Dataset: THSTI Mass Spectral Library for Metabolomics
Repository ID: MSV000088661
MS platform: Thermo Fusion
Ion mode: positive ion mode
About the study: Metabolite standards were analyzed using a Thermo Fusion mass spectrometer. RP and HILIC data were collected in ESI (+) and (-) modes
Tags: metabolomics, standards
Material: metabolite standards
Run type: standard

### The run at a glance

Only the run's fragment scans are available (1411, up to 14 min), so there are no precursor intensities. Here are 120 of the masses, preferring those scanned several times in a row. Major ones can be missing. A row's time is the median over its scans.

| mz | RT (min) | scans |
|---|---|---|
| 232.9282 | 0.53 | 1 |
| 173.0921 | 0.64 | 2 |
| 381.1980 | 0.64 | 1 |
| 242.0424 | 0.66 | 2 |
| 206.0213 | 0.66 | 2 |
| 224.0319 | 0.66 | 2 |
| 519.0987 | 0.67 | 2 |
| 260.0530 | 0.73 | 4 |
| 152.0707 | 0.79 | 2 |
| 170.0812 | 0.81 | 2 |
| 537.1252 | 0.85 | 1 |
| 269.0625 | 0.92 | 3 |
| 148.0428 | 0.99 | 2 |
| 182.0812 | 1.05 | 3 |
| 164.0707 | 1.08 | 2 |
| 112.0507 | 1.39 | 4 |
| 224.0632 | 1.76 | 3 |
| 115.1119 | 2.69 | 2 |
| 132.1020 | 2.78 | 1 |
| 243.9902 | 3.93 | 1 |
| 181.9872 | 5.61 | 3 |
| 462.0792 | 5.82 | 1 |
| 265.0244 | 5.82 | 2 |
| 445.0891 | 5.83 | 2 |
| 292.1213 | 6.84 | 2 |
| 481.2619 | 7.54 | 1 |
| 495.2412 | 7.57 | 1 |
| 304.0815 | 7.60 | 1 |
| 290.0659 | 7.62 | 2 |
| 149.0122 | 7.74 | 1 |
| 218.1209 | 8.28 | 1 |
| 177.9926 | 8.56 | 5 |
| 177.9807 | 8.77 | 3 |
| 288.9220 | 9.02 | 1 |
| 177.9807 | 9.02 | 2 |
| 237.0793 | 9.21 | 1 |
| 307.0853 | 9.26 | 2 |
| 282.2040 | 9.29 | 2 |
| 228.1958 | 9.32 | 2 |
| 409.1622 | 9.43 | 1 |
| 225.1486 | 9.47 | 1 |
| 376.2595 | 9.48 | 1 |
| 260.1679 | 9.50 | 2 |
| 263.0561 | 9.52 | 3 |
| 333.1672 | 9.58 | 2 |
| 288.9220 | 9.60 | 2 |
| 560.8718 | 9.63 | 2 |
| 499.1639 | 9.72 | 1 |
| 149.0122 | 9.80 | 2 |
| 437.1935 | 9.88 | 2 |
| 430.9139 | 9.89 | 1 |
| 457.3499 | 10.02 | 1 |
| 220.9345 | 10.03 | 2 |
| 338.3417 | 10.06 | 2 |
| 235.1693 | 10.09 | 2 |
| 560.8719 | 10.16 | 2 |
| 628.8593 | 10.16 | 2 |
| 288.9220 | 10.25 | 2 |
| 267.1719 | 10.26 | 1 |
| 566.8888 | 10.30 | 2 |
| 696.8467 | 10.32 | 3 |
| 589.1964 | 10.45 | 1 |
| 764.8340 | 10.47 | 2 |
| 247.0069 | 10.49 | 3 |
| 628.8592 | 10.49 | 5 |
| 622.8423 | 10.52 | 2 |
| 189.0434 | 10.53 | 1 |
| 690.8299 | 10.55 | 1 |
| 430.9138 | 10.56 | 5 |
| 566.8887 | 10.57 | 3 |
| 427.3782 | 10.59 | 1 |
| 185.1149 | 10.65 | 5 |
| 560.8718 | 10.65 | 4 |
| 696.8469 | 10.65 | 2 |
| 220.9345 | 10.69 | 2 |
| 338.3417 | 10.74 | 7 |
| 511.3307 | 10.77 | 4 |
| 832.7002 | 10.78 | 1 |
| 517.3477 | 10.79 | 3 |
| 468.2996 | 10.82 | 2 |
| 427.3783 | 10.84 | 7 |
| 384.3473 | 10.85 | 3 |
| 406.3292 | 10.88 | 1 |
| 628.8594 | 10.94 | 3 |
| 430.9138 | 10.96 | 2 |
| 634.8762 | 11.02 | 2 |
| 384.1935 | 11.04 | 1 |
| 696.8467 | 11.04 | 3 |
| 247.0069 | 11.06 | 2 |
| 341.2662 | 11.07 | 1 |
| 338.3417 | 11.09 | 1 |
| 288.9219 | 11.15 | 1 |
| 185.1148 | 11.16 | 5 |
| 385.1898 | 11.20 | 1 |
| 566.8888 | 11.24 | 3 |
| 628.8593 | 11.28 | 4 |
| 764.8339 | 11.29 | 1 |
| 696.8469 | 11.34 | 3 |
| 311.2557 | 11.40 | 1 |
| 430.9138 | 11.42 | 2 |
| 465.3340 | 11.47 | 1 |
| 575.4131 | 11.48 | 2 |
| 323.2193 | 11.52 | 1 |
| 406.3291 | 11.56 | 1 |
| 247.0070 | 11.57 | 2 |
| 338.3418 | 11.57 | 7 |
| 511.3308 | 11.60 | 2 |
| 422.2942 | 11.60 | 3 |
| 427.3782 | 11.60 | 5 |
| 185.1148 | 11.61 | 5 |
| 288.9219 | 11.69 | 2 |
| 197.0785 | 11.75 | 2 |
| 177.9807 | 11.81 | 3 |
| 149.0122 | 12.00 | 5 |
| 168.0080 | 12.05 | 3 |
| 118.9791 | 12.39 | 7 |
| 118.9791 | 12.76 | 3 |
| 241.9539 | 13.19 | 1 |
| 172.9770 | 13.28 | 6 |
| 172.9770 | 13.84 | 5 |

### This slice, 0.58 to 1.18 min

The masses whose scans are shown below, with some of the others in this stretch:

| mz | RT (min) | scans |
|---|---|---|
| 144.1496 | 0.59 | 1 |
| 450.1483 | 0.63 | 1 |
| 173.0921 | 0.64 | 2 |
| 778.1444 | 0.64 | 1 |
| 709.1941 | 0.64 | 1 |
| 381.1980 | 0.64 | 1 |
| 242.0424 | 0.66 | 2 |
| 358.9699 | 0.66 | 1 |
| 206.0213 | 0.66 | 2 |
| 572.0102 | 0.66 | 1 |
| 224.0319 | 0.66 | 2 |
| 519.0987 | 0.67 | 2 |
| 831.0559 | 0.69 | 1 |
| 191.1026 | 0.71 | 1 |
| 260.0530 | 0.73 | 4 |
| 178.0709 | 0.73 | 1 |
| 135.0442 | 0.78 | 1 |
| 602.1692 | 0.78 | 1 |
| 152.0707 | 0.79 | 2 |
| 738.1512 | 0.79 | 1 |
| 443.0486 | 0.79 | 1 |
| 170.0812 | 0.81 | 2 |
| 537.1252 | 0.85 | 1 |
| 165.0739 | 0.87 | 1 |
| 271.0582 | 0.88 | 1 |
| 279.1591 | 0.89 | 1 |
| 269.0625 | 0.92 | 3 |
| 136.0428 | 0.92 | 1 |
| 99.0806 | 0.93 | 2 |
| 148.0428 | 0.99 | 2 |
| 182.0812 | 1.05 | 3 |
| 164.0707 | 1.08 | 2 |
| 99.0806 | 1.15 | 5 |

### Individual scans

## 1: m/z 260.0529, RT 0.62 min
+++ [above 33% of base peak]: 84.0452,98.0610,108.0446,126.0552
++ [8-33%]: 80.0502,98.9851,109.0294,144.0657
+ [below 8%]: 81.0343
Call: Level 2: Glucosamine 6-phosphate | C6H14NO8P | [M+H]+ | NC1C(O)OC(COP(=O)(O)O)C(O)C1O. Class: Organic oxygen compounds / Organooxygen compounds.
Assigned peaks:
- m/z 80.0502 C5H6N+
- m/z 81.0343 C5H5O+
- m/z 84.0452 C4H6NO+
- m/z 98.0610 C5H8NO+
- m/z 98.9851 H4O4P+
- m/z 108.0446 C6H6NO+
- m/z 109.0294 C6H5O2+
- m/z 126.0552 C6H8NO2+

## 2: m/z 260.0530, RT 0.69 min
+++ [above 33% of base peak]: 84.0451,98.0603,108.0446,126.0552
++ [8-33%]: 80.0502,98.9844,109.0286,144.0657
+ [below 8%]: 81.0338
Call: [M+H]+, C6H14NO8P, NC1C(O)OC(COP(=O)(O)O)C(O)C1O, Glucosamine 6-phosphate [level 2]. Compound class: Organic oxygen compounds / Organooxygen compounds.
Assigned peaks:
- m/z 80.0502 C5H6N+
- m/z 81.0338 C5H5O+
- m/z 84.0451 C4H6NO+
- m/z 98.0603 C5H8NO+
- m/z 98.9844 H4O4P+
- m/z 108.0446 C6H6NO+
- m/z 109.0286 C6H5O2+
- m/z 126.0552 C6H8NO2+

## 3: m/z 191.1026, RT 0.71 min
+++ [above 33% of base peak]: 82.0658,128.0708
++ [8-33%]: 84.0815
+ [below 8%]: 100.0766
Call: [M+H]+, C7H14N2O4, C(CCC(N)C(=O)O)C(N)C(=O)O, 2,6-diaminopimelic acid [level 2]. (Organic acids and derivatives > Carboxylic acids and derivatives).
Assigned peaks:
- m/z 82.0658 C5H8N+
- m/z 84.0815 C5H10N+
- m/z 100.0766 C5H10NO+ (loss of C2H5NO3)
- m/z 128.0708 C6H10NO2+ (loss of CH5NO2)

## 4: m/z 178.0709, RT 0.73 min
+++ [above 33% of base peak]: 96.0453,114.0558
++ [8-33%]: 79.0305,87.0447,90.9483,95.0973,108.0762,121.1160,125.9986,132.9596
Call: Likely formula C6H11NO5 ([M+H]+, ion C6H12NO5+).
Candidates for C6H11NO5 [M+H]+, with the chance of each:
- 3-Keto-scyllo-inosamine, NC1C(O)C(=O)C(O)C(O)C1O 20%
- 3-amino-4,5-dihydroxy-6-(hydroxymethyl)oxan-2-one, NC1C(=O)OC(CO)C(O)C1O 8%
- 3,4,5-Trihydroxypiperidine-2-Carboxylic Acid, O=C(O)C1NCC(O)C(O)C1O 8%
- 2-amino-4-(hydroxymethyl)pentanedioic acid, NC(CC(CO)C(=O)O)C(=O)O 6%
- something else 58%
Assigned peaks:
- m/z 87.0447 C4H7O2+ (loss of C2H5NO3)
- m/z 96.0453 C5H6NO+
- m/z 114.0558 C5H8NO2+ (loss of CH2O2 + H2O)

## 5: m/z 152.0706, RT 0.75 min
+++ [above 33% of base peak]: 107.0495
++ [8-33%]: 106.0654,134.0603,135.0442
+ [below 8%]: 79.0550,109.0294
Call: The ion is C8H10NO2+. Class: Phenols.
Candidates for C8H11NO3 [M+H-H2O]+, with the chance of each:
- Norepinephrine, NCC(O)c1ccc(O)c(O)c1 34%
- 2-(2-amino-1-hydroxyethyl)benzene-1,4-diol, NCC(O)c1cc(O)ccc1O 3%
- something else 63%
Assigned peaks:
- m/z 79.0550 C6H7+ (loss of C2H3NO2)
- m/z 106.0654 C7H8N+ (loss of CH2O2)
- m/z 107.0495 C7H7O+ (loss of CH3NO)
- m/z 109.0294 C6H5O2+ (loss of C2H5N)
- m/z 134.0603 C8H8NO+ (loss of H2O)
- m/z 135.0442 C8H7O2+ (loss of NH3)

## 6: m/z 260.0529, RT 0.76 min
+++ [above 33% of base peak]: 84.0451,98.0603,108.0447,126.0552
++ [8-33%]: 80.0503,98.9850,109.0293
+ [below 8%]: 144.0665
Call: C6H14NO8P, seen as [M+H]+. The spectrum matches Glucosamine 6-phosphate, NC1C(O)OC(COP(=O)(O)O)C(O)C1O (MSI level 2). Class: Organic oxygen compounds > Organooxygen compounds.
Assigned peaks:
- m/z 80.0503 C5H6N+
- m/z 84.0451 C4H6NO+
- m/z 98.0603 C5H8NO+
- m/z 98.9850 H4O4P+
- m/z 108.0447 C6H6NO+
- m/z 109.0293 C6H5O2+
- m/z 126.0552 C6H8NO2+

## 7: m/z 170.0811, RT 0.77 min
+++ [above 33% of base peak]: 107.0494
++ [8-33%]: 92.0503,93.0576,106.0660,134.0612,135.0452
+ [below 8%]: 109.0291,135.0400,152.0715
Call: [M+H]+ of C8H11NO3. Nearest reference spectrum Norepinephrine, NCC(O)c1ccc(O)c(O)c1; the fit is partial, so an isomer is as likely. Compound class: Benzenoids / Phenols.
Assigned peaks:
- m/z 106.0660 C7H8N+ (loss of CH2O2 + H2O)
- m/z 107.0494 C7H7O+ (loss of CH5NO2)
- m/z 109.0291 C6H5O2+ (loss of C2H7NO)
- m/z 134.0612 C8H8NO+ (loss of 2 H2O)
- m/z 135.0452 C8H7O2+ (loss of H2O + NH3)
- m/z 152.0715 C8H10NO2+ (loss of H2O)

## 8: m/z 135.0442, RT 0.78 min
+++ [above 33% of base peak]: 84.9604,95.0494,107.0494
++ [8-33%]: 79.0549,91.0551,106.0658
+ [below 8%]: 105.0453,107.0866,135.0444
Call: The ion is C8H7O2+. May be an in-source fragment.
Assigned peaks:
- m/z 79.0549 C6H7+ (loss of C2O2)
- m/z 91.0551 C7H7+ (loss of CO2)
- m/z 107.0494 C7H7O+ (loss of CO)
- m/z 135.0444 precursor

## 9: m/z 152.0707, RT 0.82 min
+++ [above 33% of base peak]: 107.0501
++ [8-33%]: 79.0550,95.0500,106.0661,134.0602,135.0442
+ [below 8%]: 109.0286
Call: Comes out with scan 7, and the two masses fit one molecule, C8H11NO3, as [M+H]+ there and [M+H-H2O]+ here. So this ion is probably C8H10NO2+.
Candidates for C8H11NO3 [M+H-H2O]+, with the chance of each:
- Norepinephrine, NCC(O)c1ccc(O)c(O)c1 35%
- 2-(2-amino-1-hydroxyethyl)benzene-1,4-diol, NCC(O)c1cc(O)ccc1O 3%
- something else 62%
Assigned peaks:
- m/z 79.0550 C6H7+ (loss of C2H3NO2)
- m/z 95.0500 C6H7O+ (loss of C2H3NO)
- m/z 106.0661 C7H8N+ (loss of CH2O2)
- m/z 107.0501 C7H7O+ (loss of CH3NO)
- m/z 109.0286 C6H5O2+ (loss of C2H5N)
- m/z 134.0602 C8H8NO+ (loss of H2O)
- m/z 135.0442 C8H7O2+ (loss of NH3)

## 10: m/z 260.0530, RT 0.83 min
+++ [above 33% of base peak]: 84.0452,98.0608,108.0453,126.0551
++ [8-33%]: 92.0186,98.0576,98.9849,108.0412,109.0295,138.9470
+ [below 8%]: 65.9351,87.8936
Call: Likely Glucosamine 6-phosphate, NC1C(O)OC(COP(=O)(O)O)C(O)C1O (C6H14NO8P, [M+H]+). Class: Organooxygen compounds.
Candidates for C6H14NO8P [M+H]+, with the chance of each:
- Glucosamine 6-phosphate, NC1C(O)OC(COP(=O)(O)O)C(O)C1O 87%
- something else 13%
Assigned peaks:
- m/z 84.0452 C4H6NO+
- m/z 98.0608 C5H8NO+
- m/z 98.9849 H4O4P+
- m/z 108.0453 C6H6NO+
- m/z 109.0295 C6H5O2+
- m/z 126.0551 C6H8NO2+

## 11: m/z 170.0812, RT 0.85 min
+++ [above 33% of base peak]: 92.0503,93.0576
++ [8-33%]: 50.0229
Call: Likely formula C8H11NO3 ([M+H]+, ion C8H12NO3+).
Candidates, with the chance of each:
- 2-hydroxy-1-[1-(2-hydroxyethyl)pyrrol-2-yl]ethanone, O=C(CO)c1cccn1CCO as [M+H]+ 26%
- (1-hydroxy-6-methylpyridin-1-ium-3-yl)methoxymethanol, Cc1ccc(COCO)c[n+]1O as [M]+ 11%
- [6-(hydroxymethyl)-4-methoxy-2-pyridinyl]methanol, COc1cc(CO)nc(CO)c1 as [M+H]+ 4%
- [O-][N+]12C=CC(O)C1C(CO)=CC2 as [M+H]+ (in silico) 3%
- something else 56%
Assigned peaks:
- m/z 92.0503 C6H6N+ (loss of C2H6O3)
- m/z 93.0576 C6H7N+•

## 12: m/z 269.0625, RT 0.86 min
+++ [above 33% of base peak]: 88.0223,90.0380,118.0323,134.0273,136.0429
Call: Homocystine, C8H16N2O4S2, [M+H]+, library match (level 2). SMILES NC(CCSSCCC(N)C(=O)O)C(=O)O. (Organic acids and derivatives / Carboxylic acids and derivatives).
Assigned peaks:
- m/z 88.0223 C3H6NS+
- m/z 90.0380 C3H8NS+
- m/z 118.0323 C4H8NOS+
- m/z 134.0273 C4H8NO2S+ from *SCCC(N)C(=O)O
- m/z 136.0429 C4H10NO2S+ from *SCCC(N)C(=O)O

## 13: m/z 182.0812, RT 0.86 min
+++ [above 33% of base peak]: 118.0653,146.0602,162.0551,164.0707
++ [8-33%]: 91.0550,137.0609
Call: Likely formula C9H11NO3 ([M+H]+, ion C9H12NO3+).
Candidates for C9H11NO3 [M+H]+, with the chance of each:
- Threo-3-Phenylserine, NC(C(=O)O)C(O)c1ccccc1 12%
- something else 88%
Assigned peaks:
- m/z 91.0550 C7H7+ (loss of C2H5NO3)
- m/z 118.0653 C8H8N+ (loss of CH2O2 + H2O)
- m/z 137.0609 C8H9O2+ (loss of CH3NO)
- m/z 146.0602 C9H8NO+ (loss of 2 H2O)
- m/z 164.0707 C9H10NO2+ (loss of H2O)

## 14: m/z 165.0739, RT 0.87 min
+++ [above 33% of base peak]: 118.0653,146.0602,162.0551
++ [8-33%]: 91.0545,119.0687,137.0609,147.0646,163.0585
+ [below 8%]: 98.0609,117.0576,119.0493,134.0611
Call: Unknown.

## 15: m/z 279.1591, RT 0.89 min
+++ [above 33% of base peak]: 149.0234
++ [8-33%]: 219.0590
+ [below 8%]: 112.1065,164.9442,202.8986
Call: Likely formula C16H22O4 ([M+H]+, ion C16H23O4+). Class: Benzene and substituted derivatives.
Assigned peaks:
- m/z 149.0234 C8H5O3+

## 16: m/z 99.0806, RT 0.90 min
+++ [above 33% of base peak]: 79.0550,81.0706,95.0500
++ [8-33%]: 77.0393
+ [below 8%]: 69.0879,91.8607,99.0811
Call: Likely formula C6H10O ([M+H]+, ion C6H11O+).

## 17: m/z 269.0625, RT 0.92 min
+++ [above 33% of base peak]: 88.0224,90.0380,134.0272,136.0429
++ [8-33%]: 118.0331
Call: Likely Homocystine, NC(CCSSCCC(N)C(=O)O)C(=O)O (C8H16N2O4S2, [M+H]+). Class: Carboxylic acids and derivatives.
Candidates for C8H16N2O4S2 [M+H]+, with the chance of each:
- Homocystine, NC(CCSSCCC(N)C(=O)O)C(=O)O 84%
- something else 16%
Assigned peaks:
- m/z 88.0224 C3H6NS+
- m/z 90.0380 C3H8NS+
- m/z 118.0331 C4H8NOS+
- m/z 134.0272 C4H8NO2S+ from *SCCC(N)C(=O)O
- m/z 136.0429 C4H10NO2S+ from *SCCC(N)C(=O)O

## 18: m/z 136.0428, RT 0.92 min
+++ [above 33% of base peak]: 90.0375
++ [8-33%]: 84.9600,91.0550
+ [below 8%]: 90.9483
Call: Likely formula C4H9NO2S ([M+H]+, ion C4H10NO2S+). Class: Carboxylic acids and derivatives.
Candidates for C4H9NO2S [M+H]+, with the chance of each:
- Homocysteine, NC(CCS)C(=O)O 34%
- something else 66%
Assigned peaks:
- m/z 90.0375 C3H8NS+ (loss of CH2O2)

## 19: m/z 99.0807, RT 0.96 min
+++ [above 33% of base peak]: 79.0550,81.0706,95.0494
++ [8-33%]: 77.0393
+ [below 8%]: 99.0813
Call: Likely formula C6H10O ([M+H]+, ion C6H11O+).

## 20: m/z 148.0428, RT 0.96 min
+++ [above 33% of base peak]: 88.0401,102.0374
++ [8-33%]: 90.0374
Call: The ion is C5H10NO2S+. Class: Carboxylic acids and derivatives.
Candidates for C5H9NO2S [M+H]+, with the chance of each:
- 1,3-thiazinane-4-carboxylic acid, O=C(O)C1CCSCN1 9%
- O=C1SCCC1NCO (in silico) 3%
- thiomorpholine-3-carboxylic acid, O=C(O)C1CSCCN1 3%
- something else 85%
Assigned peaks:
- m/z 88.0401 C3H6NO2+ (loss of C2H4S)
- m/z 90.0374 C3H8NS+ (loss of C2H2O2)
- m/z 102.0374 C4H8NS+ (loss of CH2O2)

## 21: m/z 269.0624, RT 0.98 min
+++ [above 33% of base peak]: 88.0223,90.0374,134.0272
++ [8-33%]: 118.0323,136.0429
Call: [M+H]+ of Homocystine (C8H16N2O4S2); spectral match. OC(=O)C(N)CCSSCCC(N)C(=O)O. (Carboxylic acids and derivatives).
Assigned peaks:
- m/z 88.0223 C3H6NS+
- m/z 90.0374 C3H8NS+
- m/z 118.0323 C4H8NOS+
- m/z 134.0272 C4H8NO2S+ from *SCCC(N)C(=O)O
- m/z 136.0429 C4H10NO2S+ from *SCCC(N)C(=O)O

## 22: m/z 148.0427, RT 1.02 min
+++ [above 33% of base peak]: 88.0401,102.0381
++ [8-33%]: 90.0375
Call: The ion is C5H10NO2S+. Class: Carboxylic acids and derivatives.
Candidates for C5H9NO2S [M+H]+, with the chance of each:
- 1,3-thiazinane-4-carboxylic acid, O=C(O)C1CCSCN1 9%
- O=C1SCCC1NCO (in silico) 3%
- thiomorpholine-3-carboxylic acid, O=C(O)C1CSCCN1 3%
- something else 85%
Assigned peaks:
- m/z 88.0401 C3H6NO2+ (loss of C2H4S)
- m/z 90.0375 C3H8NS+ (loss of C2H2O2)
- m/z 102.0381 C4H8NS+ (loss of CH2O2)

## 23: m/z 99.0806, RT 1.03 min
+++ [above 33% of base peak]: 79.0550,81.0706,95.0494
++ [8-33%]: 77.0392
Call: Likely formula C6H10O ([M+H]+, ion C6H11O+).

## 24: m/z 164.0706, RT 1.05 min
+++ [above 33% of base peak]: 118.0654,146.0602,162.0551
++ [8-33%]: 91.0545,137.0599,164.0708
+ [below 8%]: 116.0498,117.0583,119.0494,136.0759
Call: Comes out with scan 13, and the two masses fit one molecule, C9H11NO3, as [M+H]+ there and [M+H-H2O]+ here. That would make the ion C9H10NO2+.
Assigned peaks:
- m/z 91.0545 C7H7+ (loss of C2H3NO2)
- m/z 116.0498 C8H6N+ (loss of CH4O2)
- m/z 118.0654 C8H8N+ (loss of CH2O2)
- m/z 119.0494 C8H7O+ (loss of CH3NO)
- m/z 136.0759 C8H10NO+ (loss of CO)
- m/z 137.0599 C8H9O2+ (loss of HCN)
- m/z 146.0602 C9H8NO+ (loss of H2O)
- m/z 164.0708 precursor

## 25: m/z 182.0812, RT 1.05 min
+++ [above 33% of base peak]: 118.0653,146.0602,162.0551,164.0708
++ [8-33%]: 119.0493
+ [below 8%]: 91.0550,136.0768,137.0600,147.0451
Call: Likely formula C9H11NO3 ([M+H]+, ion C9H12NO3+).
Candidates for C9H11NO3 [M+H]+, with the chance of each:
- Threo-3-Phenylserine, NC(C(=O)O)C(O)c1ccccc1 13%
- something else 87%
Assigned peaks:
- m/z 91.0550 C7H7+ (loss of C2H5NO3)
- m/z 118.0653 C8H8N+ (loss of CH2O2 + H2O)
- m/z 119.0493 C8H7O+ (loss of CH5NO2)
- m/z 136.0768 C8H10NO+ (loss of CH2O2)
- m/z 137.0600 C8H9O2+ (loss of CH3NO)
- m/z 146.0602 C9H8NO+ (loss of 2 H2O)
- m/z 147.0451 C9H7O2+ (loss of H2O + NH3)
- m/z 164.0708 C9H10NO2+ (loss of H2O)

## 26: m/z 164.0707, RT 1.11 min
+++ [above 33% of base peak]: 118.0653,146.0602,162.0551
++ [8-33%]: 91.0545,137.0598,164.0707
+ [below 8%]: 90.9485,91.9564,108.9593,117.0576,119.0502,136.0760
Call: This mass peaks at the same time as that of scan 13, and together they fit one molecule, C9H11NO3, as [M+H]+ there and [M+H-H2O]+ here. So this ion is probably C9H10NO2+.
Assigned peaks:
- m/z 91.0545 C7H7+ (loss of C2H3NO2)
- m/z 118.0653 C8H8N+ (loss of CH2O2)
- m/z 119.0502 C8H7O+ (loss of CH3NO)
- m/z 136.0760 C8H10NO+ (loss of CO)
- m/z 137.0598 C8H9O2+ (loss of HCN)
- m/z 146.0602 C9H8NO+ (loss of H2O)
- m/z 164.0707 precursor

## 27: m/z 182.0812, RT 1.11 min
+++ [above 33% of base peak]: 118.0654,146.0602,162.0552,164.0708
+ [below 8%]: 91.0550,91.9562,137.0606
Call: Likely formula C9H11NO3 ([M+H]+, ion C9H12NO3+).
Candidates for C9H11NO3 [M+H]+, with the chance of each:
- Threo-3-Phenylserine, NC(C(=O)O)C(O)c1ccccc1 13%
- something else 87%
Assigned peaks:
- m/z 91.0550 C7H7+ (loss of C2H5NO3)
- m/z 118.0654 C8H8N+ (loss of CH2O2 + H2O)
- m/z 137.0606 C8H9O2+ (loss of CH3NO)
- m/z 146.0602 C9H8NO+ (loss of 2 H2O)
- m/z 164.0708 C9H10NO2+ (loss of H2O)

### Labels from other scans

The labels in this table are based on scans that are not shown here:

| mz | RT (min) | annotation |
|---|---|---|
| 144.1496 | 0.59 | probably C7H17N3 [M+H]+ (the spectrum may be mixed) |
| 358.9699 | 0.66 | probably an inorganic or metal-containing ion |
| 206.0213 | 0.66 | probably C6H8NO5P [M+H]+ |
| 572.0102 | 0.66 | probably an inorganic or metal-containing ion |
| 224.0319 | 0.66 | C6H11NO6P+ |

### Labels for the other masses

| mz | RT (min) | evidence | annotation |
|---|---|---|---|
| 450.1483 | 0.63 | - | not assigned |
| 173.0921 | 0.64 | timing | probably [M+H-H2O]+ of the molecule that gives 191.1026 (putatively 2,6-diaminopimelic acid) |
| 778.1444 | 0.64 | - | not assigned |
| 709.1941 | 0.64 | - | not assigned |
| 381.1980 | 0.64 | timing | probably [2M+H]+ of the molecule that gives 191.1026 (putatively 2,6-diaminopimelic acid) |
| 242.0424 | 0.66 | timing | probably [M+H-H2O]+ of the molecule that gives 260.0530 (putatively Glucosamine 6-phosphate) |
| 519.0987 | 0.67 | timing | probably [2M+H]+ of the molecule that gives 260.0530 (putatively Glucosamine 6-phosphate) |
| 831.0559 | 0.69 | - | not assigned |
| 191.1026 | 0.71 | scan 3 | putatively 2,6-diaminopimelic acid, C7H14N2O4 [M+H]+ |
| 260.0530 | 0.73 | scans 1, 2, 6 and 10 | putatively Glucosamine 6-phosphate, C6H14NO8P [M+H]+ |
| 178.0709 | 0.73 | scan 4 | probably C6H11NO5 [M+H]+ |
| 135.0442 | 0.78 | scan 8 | C8H7O2+ |
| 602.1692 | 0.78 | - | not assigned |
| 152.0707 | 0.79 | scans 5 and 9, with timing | probably [M+H-H2O]+ of the molecule that gives 170.0812 (tentatively Norepinephrine or an isomer) |
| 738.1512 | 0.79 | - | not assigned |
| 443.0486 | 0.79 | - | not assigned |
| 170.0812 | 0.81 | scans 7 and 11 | tentatively Norepinephrine or an isomer, C8H11NO3 [M+H]+ |
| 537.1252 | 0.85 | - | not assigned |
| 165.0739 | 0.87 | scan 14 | not assigned |
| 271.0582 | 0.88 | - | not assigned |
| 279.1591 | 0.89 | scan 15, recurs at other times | probably C16H22O4 [M+H]+ (perhaps background, or a peak's tail) |
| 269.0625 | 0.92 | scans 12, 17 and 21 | putatively Homocystine, C8H16N2O4S2 [M+H]+ |
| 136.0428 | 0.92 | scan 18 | probably C4H9NO2S [M+H]+ |
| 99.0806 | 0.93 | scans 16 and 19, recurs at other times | probably C6H10O [M+H]+ (perhaps background, or a peak's tail) |
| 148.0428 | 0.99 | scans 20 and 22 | C5H10NO2S+ |
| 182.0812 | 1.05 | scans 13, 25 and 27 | probably C9H11NO3 [M+H]+ |
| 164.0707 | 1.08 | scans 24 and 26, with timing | probably [M+H-H2O]+ of the molecule that gives 182.0812 (C9H11NO3) |
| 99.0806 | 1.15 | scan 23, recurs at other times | probably C6H10O [M+H]+ (perhaps background, or a peak's tail) |

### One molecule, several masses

- At 0.71 min, 3 masses probably come from one molecule, putatively 2,6-diaminopimelic acid (C7H14N2O4): 191.1026 [M+H]+, 173.0921 [M+H-H2O]+ and 381.1980 [2M+H]+.
- At 0.73 min, 3 masses probably come from one molecule, putatively Glucosamine 6-phosphate (C6H14NO8P): 260.0530 [M+H]+, 242.0424 [M+H-H2O]+ and 519.0987 [2M+H]+.
- At 0.81 min, 2 masses probably come from one molecule, tentatively Norepinephrine or an isomer (C8H11NO3): 170.0812 [M+H]+ and 152.0707 [M+H-H2O]+.
- At 1.05 min, 2 masses probably come from one molecule, C9H11NO3: 182.0812 [M+H]+ and 164.0707 [M+H-H2O]+.